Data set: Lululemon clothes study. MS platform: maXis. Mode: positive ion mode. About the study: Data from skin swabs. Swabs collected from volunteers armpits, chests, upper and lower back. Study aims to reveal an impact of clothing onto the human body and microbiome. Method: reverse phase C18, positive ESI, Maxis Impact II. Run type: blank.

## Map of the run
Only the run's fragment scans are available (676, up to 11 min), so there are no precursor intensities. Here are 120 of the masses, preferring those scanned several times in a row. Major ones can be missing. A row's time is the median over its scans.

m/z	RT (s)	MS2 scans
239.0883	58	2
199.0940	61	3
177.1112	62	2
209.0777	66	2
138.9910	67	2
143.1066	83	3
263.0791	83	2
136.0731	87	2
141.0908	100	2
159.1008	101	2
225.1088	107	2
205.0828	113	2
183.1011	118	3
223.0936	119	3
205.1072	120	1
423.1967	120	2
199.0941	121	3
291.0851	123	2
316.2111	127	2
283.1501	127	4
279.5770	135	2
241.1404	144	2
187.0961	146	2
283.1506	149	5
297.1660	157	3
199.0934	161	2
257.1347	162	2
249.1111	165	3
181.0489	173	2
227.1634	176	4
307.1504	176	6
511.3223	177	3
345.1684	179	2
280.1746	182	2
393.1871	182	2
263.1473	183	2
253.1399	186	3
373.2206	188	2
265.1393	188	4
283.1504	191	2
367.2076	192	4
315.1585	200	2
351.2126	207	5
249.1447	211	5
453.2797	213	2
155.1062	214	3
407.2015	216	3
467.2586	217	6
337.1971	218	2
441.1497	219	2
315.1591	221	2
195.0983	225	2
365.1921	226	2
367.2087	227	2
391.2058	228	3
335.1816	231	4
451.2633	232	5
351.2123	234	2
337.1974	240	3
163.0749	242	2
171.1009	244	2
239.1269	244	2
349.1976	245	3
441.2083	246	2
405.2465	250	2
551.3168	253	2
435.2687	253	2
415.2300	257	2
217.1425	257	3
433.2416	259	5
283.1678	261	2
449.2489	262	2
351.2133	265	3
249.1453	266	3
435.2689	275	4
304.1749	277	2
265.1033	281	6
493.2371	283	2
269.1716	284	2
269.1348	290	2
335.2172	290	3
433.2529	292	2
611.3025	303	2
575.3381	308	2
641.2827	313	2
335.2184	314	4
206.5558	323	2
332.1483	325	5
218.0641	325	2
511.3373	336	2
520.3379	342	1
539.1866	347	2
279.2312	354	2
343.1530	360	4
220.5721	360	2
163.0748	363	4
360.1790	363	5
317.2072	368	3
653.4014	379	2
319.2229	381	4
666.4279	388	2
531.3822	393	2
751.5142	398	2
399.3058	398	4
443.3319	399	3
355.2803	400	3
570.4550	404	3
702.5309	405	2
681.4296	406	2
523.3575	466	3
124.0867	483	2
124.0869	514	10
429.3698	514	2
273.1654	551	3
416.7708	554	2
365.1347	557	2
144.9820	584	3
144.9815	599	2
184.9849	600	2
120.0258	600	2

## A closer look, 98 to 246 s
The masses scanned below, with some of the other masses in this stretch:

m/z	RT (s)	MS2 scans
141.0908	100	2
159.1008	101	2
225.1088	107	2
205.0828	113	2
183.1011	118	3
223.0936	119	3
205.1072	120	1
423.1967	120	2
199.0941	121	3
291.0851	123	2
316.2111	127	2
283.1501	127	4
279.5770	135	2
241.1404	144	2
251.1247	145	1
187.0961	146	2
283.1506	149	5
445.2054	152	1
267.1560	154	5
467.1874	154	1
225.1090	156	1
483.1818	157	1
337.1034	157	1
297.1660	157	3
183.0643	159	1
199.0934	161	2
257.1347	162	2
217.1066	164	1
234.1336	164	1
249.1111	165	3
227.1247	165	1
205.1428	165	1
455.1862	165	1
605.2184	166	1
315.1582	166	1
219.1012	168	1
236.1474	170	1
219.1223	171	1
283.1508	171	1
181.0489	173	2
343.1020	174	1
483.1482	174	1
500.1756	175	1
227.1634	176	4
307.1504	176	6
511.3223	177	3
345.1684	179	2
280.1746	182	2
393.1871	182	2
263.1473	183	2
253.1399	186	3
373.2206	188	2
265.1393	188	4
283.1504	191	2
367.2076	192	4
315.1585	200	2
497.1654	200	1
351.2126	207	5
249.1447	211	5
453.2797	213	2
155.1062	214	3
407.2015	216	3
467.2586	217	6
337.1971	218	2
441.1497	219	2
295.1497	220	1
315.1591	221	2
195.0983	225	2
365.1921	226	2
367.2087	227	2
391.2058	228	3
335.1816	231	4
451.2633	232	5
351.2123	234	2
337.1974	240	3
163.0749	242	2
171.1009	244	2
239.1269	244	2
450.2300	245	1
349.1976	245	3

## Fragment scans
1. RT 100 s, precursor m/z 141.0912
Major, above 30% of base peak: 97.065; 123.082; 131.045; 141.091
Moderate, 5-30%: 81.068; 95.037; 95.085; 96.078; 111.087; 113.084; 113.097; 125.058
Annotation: Ion C8H13O2+, likely [M+H]+ of C8H12O2; structure open.
Candidates for C8H12O2 [M+H]+, with the chance of each: Dimedone, CC1(C)CC(=O)CC(=O)C1, p=0.34 | 4-propylcyclopentane-1,3-dione, CCCC1CC(=O)CC1=O, p=0.11 | 3-hydroxy-5-methylcyclohex-2-ene-1-carbaldehyde, CC1CC(O)=CC(C=O)C1, p=0.05 | not listed, p=0.50

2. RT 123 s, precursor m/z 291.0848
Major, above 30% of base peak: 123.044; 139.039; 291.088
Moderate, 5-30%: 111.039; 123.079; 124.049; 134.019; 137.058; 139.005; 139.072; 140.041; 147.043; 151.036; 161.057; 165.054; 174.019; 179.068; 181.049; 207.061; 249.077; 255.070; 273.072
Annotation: The ion is C15H15O6+.
Candidates for C15H14O6 [M+H]+, with the chance of each: 2-(2,3-dihydroxyphenyl)-3,4-dihydro-2H-chromene-3,5,7-triol, Oc1cc(O)c2c(c1)OC(c1cccc(O)c1O)C(O)C2, p=0.07 | epicatechin, Oc1cc(O)c2c(c1)OC(c1ccc(O)c(O)c1)C(O)C2, p=0.07 | not listed, p=0.86

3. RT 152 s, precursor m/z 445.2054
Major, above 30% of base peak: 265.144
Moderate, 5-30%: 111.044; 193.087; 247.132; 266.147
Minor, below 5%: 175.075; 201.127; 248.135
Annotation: Level 3: C21H32O10 | [M+H]+ | CC(C=CC1(O)C2(C)COC1(C)CC(OC1OC(CO)C(O)C(O)C1O)C2)=CC(=O)O or isomer. Belongs to Prenol lipids.

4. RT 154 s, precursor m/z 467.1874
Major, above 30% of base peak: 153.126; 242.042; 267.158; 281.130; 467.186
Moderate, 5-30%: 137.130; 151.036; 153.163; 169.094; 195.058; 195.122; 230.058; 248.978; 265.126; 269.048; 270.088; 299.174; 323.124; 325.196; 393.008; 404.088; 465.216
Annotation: Elutes with scan 3, and together they fit one molecule, C21H32O10, as [M+H]+ there and [M+Na]+ here. The ion is then C21H32NaO10+.

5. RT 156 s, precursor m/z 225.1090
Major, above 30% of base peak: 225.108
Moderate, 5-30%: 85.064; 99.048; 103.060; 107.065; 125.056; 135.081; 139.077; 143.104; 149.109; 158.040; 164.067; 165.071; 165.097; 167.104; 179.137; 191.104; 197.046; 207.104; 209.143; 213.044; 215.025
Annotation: Tentative composition C10H18NaO4+. This spectrum alone may not be enough to confirm it.

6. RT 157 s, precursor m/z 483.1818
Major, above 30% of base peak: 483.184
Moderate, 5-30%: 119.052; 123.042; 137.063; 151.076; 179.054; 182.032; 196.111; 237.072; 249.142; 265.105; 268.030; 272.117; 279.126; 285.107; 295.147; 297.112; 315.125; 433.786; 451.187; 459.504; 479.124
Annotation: Ion C21H32NaO11+, likely [M+Na]+ of C21H32O11; structure open. Another ion of the same compound would help confirm this.

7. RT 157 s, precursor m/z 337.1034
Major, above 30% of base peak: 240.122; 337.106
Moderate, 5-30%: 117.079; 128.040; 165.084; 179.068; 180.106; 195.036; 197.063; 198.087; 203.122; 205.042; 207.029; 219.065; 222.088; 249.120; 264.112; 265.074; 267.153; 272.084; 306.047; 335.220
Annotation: Tentative composition C18H18NaO5+. Another ion of the same compound would help confirm this. Some main peaks are unassigned, so the spectrum may be mixed.

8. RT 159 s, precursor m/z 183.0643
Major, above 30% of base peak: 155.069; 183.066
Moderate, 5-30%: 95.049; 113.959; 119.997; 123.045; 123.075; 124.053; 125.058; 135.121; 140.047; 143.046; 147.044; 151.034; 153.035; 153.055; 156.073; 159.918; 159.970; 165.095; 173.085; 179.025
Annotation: Ion C9H11O4+, likely [M+H]+ of C9H10O4; structure open.

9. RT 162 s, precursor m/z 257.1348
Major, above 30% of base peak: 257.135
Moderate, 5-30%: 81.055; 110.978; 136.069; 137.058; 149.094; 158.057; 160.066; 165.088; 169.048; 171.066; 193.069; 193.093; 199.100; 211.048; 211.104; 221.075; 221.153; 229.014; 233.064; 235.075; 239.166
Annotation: The ion is C11H22NaO5+. Another ion of the same compound would help confirm this. Some main peaks are unassigned, so the spectrum may be mixed.

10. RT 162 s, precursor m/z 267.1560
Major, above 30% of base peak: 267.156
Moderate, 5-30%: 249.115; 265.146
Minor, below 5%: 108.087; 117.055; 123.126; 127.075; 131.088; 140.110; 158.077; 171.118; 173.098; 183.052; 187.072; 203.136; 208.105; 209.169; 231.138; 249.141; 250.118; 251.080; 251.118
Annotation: Tentative composition C15H23O4+. This scan alone may not settle the call.

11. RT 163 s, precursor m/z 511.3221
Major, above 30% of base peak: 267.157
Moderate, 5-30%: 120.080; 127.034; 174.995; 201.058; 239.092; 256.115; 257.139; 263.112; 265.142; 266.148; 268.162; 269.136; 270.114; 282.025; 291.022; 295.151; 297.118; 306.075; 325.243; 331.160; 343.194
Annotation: The ion is C26H48NaO8+. This scan alone may not settle the call.

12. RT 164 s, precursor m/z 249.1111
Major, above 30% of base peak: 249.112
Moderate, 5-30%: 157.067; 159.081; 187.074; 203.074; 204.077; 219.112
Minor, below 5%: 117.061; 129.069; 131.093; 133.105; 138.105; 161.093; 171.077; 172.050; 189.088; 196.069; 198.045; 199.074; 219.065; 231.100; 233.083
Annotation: Tentative composition C14H17O4+.

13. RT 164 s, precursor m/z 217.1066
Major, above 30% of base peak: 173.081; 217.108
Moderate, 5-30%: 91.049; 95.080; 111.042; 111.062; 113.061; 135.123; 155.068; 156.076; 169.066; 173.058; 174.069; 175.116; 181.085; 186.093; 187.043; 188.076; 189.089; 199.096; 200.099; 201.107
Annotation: Tentative composition C10H17O5+.

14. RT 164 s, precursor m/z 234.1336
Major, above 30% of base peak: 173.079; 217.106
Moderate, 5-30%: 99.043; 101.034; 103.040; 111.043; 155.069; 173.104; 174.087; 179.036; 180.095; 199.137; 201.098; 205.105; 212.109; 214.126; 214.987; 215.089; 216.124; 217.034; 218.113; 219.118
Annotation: Tentatively Lactone G (AA-DEG), O=C1CCCCC(=O)OCCOCCO1 (C10H16O5, [M+NH4]+).
Candidates for C10H16O5 [M+NH4]+, with the chance of each: Lactone G (AA-DEG), O=C1CCCCC(=O)OCCOCCO1, p=0.60 | 6-(2-ethenoxyethoxy)-6-oxohexanoic acid, C=COCCOC(=O)CCCCC(=O)O, p=0.03 | not listed, p=0.37

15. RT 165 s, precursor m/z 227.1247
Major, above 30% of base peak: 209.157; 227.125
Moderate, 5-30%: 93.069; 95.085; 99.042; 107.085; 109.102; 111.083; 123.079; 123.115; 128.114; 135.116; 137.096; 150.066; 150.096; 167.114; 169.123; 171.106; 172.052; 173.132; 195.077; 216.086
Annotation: Tentative composition C12H19O4+. This spectrum alone may not be enough to confirm it.

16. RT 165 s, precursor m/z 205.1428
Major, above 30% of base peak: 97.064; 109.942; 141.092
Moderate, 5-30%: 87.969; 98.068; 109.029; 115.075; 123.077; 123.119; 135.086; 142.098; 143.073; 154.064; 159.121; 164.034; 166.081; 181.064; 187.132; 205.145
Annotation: Tentative composition C10H21O4+.

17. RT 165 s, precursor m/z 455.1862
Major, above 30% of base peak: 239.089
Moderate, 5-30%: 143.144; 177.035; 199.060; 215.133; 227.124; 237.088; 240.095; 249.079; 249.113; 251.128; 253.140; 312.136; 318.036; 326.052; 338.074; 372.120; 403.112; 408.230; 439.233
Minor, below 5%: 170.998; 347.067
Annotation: Comes out with scan 14, and together they fit one molecule, C10H16O5, as [M+NH4]+ there and [2M+Na]+ here. Tentatively Lactone G (AA-DEG), O=C1CCCCC(=O)OCCOCCO1 (C10H16O5, [2M+Na]+). Another ion of the same compound would help confirm this.

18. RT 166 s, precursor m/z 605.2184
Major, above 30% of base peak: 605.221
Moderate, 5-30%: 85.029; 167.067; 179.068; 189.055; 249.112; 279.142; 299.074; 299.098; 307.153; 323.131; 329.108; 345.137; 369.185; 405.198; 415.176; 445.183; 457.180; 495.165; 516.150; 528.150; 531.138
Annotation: Tentatively Lyoniresinol 9'-glucoside, COc1cc(C2c3c(cc(OC)c(O)c3OC)CC(CO)C2COC2OC(CO)C(O)C(O)C2O)cc(OC)c1O or a related isomer (C28H38O13, [M+Na]+). This scan alone may not settle the call.

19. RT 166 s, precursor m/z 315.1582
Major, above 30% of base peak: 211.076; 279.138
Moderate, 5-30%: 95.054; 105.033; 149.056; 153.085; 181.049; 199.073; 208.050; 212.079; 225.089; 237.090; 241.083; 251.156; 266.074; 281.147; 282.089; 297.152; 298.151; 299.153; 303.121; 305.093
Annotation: Tentative composition C19H23O4+.

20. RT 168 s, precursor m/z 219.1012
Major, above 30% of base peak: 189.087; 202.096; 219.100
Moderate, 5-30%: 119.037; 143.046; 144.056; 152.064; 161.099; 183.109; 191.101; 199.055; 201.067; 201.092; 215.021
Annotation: The ion is C13H15O3+. This scan alone may not settle the call.

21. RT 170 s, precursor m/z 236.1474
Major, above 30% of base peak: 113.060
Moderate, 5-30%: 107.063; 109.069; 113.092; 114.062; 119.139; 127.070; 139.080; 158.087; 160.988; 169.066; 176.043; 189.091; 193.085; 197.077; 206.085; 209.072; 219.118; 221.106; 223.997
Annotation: The ion is C10H22NO5+. This scan alone may not settle the call. Some main peaks are unassigned, so the spectrum may be mixed.

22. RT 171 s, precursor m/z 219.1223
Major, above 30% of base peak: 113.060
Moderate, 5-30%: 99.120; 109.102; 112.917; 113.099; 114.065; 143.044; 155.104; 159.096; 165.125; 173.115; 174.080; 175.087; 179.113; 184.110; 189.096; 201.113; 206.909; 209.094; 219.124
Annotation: Ion C10H19O5+, likely [M+H]+ of C10H18O5; structure open. This scan alone may not settle the call.

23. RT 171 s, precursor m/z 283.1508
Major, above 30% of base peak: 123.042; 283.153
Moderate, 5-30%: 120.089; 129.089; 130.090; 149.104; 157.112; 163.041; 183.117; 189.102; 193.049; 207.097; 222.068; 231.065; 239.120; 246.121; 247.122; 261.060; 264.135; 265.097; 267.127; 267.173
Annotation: Tentative composition C15H23O5+. This scan alone may not settle the call. Some main peaks are unassigned, so the spectrum may be mixed.

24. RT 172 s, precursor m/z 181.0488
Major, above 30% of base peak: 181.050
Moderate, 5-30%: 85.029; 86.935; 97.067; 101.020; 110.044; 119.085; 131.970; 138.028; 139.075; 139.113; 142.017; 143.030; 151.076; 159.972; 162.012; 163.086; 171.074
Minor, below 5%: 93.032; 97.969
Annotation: Tentative composition C9H9O4+. This scan alone may not settle the call.

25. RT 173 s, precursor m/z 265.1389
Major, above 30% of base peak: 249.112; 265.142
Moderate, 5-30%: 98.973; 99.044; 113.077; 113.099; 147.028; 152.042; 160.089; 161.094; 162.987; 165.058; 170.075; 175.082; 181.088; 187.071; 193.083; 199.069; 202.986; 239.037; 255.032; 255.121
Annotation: Tentative composition C13H22NaO4+. Another ion of the same compound would help confirm this.

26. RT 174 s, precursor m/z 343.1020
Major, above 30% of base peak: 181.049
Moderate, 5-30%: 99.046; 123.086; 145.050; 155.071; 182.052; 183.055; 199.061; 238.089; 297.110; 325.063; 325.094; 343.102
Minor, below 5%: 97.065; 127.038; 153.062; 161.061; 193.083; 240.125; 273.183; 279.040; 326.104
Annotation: Tentative composition C15H19O9+.

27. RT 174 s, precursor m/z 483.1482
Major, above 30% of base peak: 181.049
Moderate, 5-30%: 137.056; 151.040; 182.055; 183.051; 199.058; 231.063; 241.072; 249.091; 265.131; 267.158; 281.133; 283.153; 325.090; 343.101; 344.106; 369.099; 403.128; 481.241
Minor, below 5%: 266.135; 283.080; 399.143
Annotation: Ion C22H27O12+, likely [M+H]+ of C22H26O12; structure open. Likely class: Tannins.
Candidates for C22H26O12 [M+H]+, with the chance of each: 4-Hydroxy-2-methoxyphenol 1-O-(6-O-syringoyl)glucoside, COc1cc(O)ccc1OC1OC(COC(=O)c2cc(OC)c(O)c(OC)c2)C(O)C(O)C1O, p=0.19 | COc1cc(OC2OC(COC(=O)c3cc(OC)c(O)c(OC)c3)C(O)C(O)C2O)ccc1O, p=0.11 | not listed, p=0.70

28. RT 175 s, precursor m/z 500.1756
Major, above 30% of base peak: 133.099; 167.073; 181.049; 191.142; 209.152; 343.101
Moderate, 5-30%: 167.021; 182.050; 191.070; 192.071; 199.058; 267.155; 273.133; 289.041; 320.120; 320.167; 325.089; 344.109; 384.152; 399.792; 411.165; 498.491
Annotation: Elutes with scan 27, and the two masses fit one molecule, C22H26O12, as [M+H]+ there and [M+NH4]+ here. The ion is then C22H30NO12+.

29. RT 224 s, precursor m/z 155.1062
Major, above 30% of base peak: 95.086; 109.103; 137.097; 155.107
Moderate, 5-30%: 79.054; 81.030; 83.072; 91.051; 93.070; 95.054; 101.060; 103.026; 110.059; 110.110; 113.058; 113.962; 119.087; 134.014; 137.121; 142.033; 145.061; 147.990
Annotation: The ion is C9H15O2+. Likely class: Lactones.
Candidates for C9H14O2 [M+H]+, with the chance of each: Octahydrocoumarin, trans-(-)-, O=C1CCC2CCCCC2O1, p=0.33 | 6-but-3-enyloxan-2-one, C=CCCC1CCCC(=O)O1, p=0.08 | 5-[(Z)-pent-2-enyl]oxolan-2-one, CCC=CCC1CCC(=O)O1, p=0.04 | not listed, p=0.55

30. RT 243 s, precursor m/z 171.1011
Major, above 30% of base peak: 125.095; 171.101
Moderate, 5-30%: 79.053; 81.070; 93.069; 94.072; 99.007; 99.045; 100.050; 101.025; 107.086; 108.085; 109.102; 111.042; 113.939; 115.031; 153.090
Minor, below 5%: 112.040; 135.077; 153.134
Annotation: The ion is C9H15O3+.

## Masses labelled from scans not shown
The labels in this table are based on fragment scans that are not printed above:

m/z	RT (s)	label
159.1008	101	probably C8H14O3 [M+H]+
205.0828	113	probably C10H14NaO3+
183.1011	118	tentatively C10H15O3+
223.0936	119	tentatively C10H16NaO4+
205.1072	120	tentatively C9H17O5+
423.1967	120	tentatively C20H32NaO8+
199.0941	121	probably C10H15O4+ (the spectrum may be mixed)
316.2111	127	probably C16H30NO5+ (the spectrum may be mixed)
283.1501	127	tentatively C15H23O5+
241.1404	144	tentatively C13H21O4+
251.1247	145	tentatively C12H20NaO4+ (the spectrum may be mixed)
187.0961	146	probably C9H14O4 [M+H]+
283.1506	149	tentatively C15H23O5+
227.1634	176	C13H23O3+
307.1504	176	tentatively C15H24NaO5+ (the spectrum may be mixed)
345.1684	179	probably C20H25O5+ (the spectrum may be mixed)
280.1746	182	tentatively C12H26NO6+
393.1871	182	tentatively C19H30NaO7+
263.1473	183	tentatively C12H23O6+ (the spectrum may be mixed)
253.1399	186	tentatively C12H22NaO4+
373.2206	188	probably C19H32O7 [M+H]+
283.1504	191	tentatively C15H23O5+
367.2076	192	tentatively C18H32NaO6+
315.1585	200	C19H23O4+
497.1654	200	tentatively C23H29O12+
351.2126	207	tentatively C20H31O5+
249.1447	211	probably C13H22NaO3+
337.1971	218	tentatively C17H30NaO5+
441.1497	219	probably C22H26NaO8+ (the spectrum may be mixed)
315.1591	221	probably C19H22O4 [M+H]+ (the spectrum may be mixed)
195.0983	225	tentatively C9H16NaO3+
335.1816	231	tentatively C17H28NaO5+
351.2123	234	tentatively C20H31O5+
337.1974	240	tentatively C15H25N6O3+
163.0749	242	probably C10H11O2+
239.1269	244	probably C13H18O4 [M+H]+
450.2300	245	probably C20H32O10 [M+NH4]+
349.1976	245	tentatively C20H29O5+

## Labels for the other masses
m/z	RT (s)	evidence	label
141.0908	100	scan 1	probably C8H12O2 [M+H]+
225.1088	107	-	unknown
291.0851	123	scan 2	C15H15O6+
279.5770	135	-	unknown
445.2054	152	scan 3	tentatively CC(C=CC1(O)C2(C)COC1(C)CC(OC1OC(CO)C(O)C(O)C1O)C2)=CC(=O)O or an isomer, C21H32O10 [M+H]+
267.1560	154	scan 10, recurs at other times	tentatively C15H23O4+ (perhaps background, or a peak's tail)
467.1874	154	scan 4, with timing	probably [M+Na]+ of the molecule that gives 445.2054 (C21H32O10)
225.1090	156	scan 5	tentatively C10H18NaO4+
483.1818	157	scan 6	probably C21H32O11 [M+Na]+
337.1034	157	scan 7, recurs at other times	tentatively C18H18NaO5+ (the spectrum may be mixed) (perhaps background, or a peak's tail)
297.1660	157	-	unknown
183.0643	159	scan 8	probably C9H10O4 [M+H]+
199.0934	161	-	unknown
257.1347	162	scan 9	probably C11H22NaO5+ (the spectrum may be mixed)
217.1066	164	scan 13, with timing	probably [M+H]+ of the molecule that gives 234.1336 (tentatively Lactone G (AA-DEG)), usually a lab contaminant
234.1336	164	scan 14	tentatively Lactone G (AA-DEG), C10H16O5 [M+NH4]+, usually a lab contaminant
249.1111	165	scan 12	tentatively C14H17O4+
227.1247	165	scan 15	tentatively C12H19O4+
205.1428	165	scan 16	tentatively C10H21O4+
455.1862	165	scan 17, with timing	probably [2M+Na]+ of the molecule that gives 234.1336 (tentatively Lactone G (AA-DEG)), usually a lab contaminant
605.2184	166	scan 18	tentatively Lyoniresinol 9'-glucoside or an isomer, C28H38O13 [M+Na]+
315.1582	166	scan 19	tentatively C19H23O4+
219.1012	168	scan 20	probably C13H15O3+
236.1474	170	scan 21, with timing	probably [M+NH4]+ of the molecule that gives 219.1223 (C10H18O5)
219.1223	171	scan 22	probably C10H18O5 [M+H]+
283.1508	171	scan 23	tentatively C15H23O5+ (the spectrum may be mixed)
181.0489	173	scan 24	tentatively C9H9O4+
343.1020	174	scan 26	tentatively C15H19O9+
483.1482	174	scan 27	probably C22H26O12 [M+H]+
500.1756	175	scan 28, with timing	probably [M+NH4]+ of the molecule that gives 483.1482 (C22H26O12)
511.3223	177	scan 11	probably C26H48NaO8+
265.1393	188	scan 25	tentatively C13H22NaO4+
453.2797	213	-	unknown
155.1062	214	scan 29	C9H15O2+
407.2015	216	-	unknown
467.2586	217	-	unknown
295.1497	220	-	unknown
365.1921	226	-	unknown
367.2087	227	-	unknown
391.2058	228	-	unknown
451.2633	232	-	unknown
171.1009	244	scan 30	C9H15O3+

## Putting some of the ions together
- At 152 s, 2 masses probably come from one molecule, tentatively CC(C=CC1(O)C2(C)COC1(C)CC(OC1OC(CO)C(O)C(O)C1O)C2)=CC(=O)O or an isomer (C21H32O10): 445.2054 [M+H]+ and 467.1874 [M+Na]+.
- At 164 s, 3 masses probably come from one molecule, tentatively Lactone G (AA-DEG) (C10H16O5), usually a lab contaminant: 234.1336 [M+NH4]+, 217.1066 [M+H]+ and 455.1862 [2M+Na]+.
- At 171 s, 2 masses probably come from one molecule, C10H18O5: 219.1223 [M+H]+ and 236.1474 [M+NH4]+.
- At 174 s, 2 masses probably come from one molecule, C22H26O12: 483.1482 [M+H]+ and 500.1756 [M+NH4]+.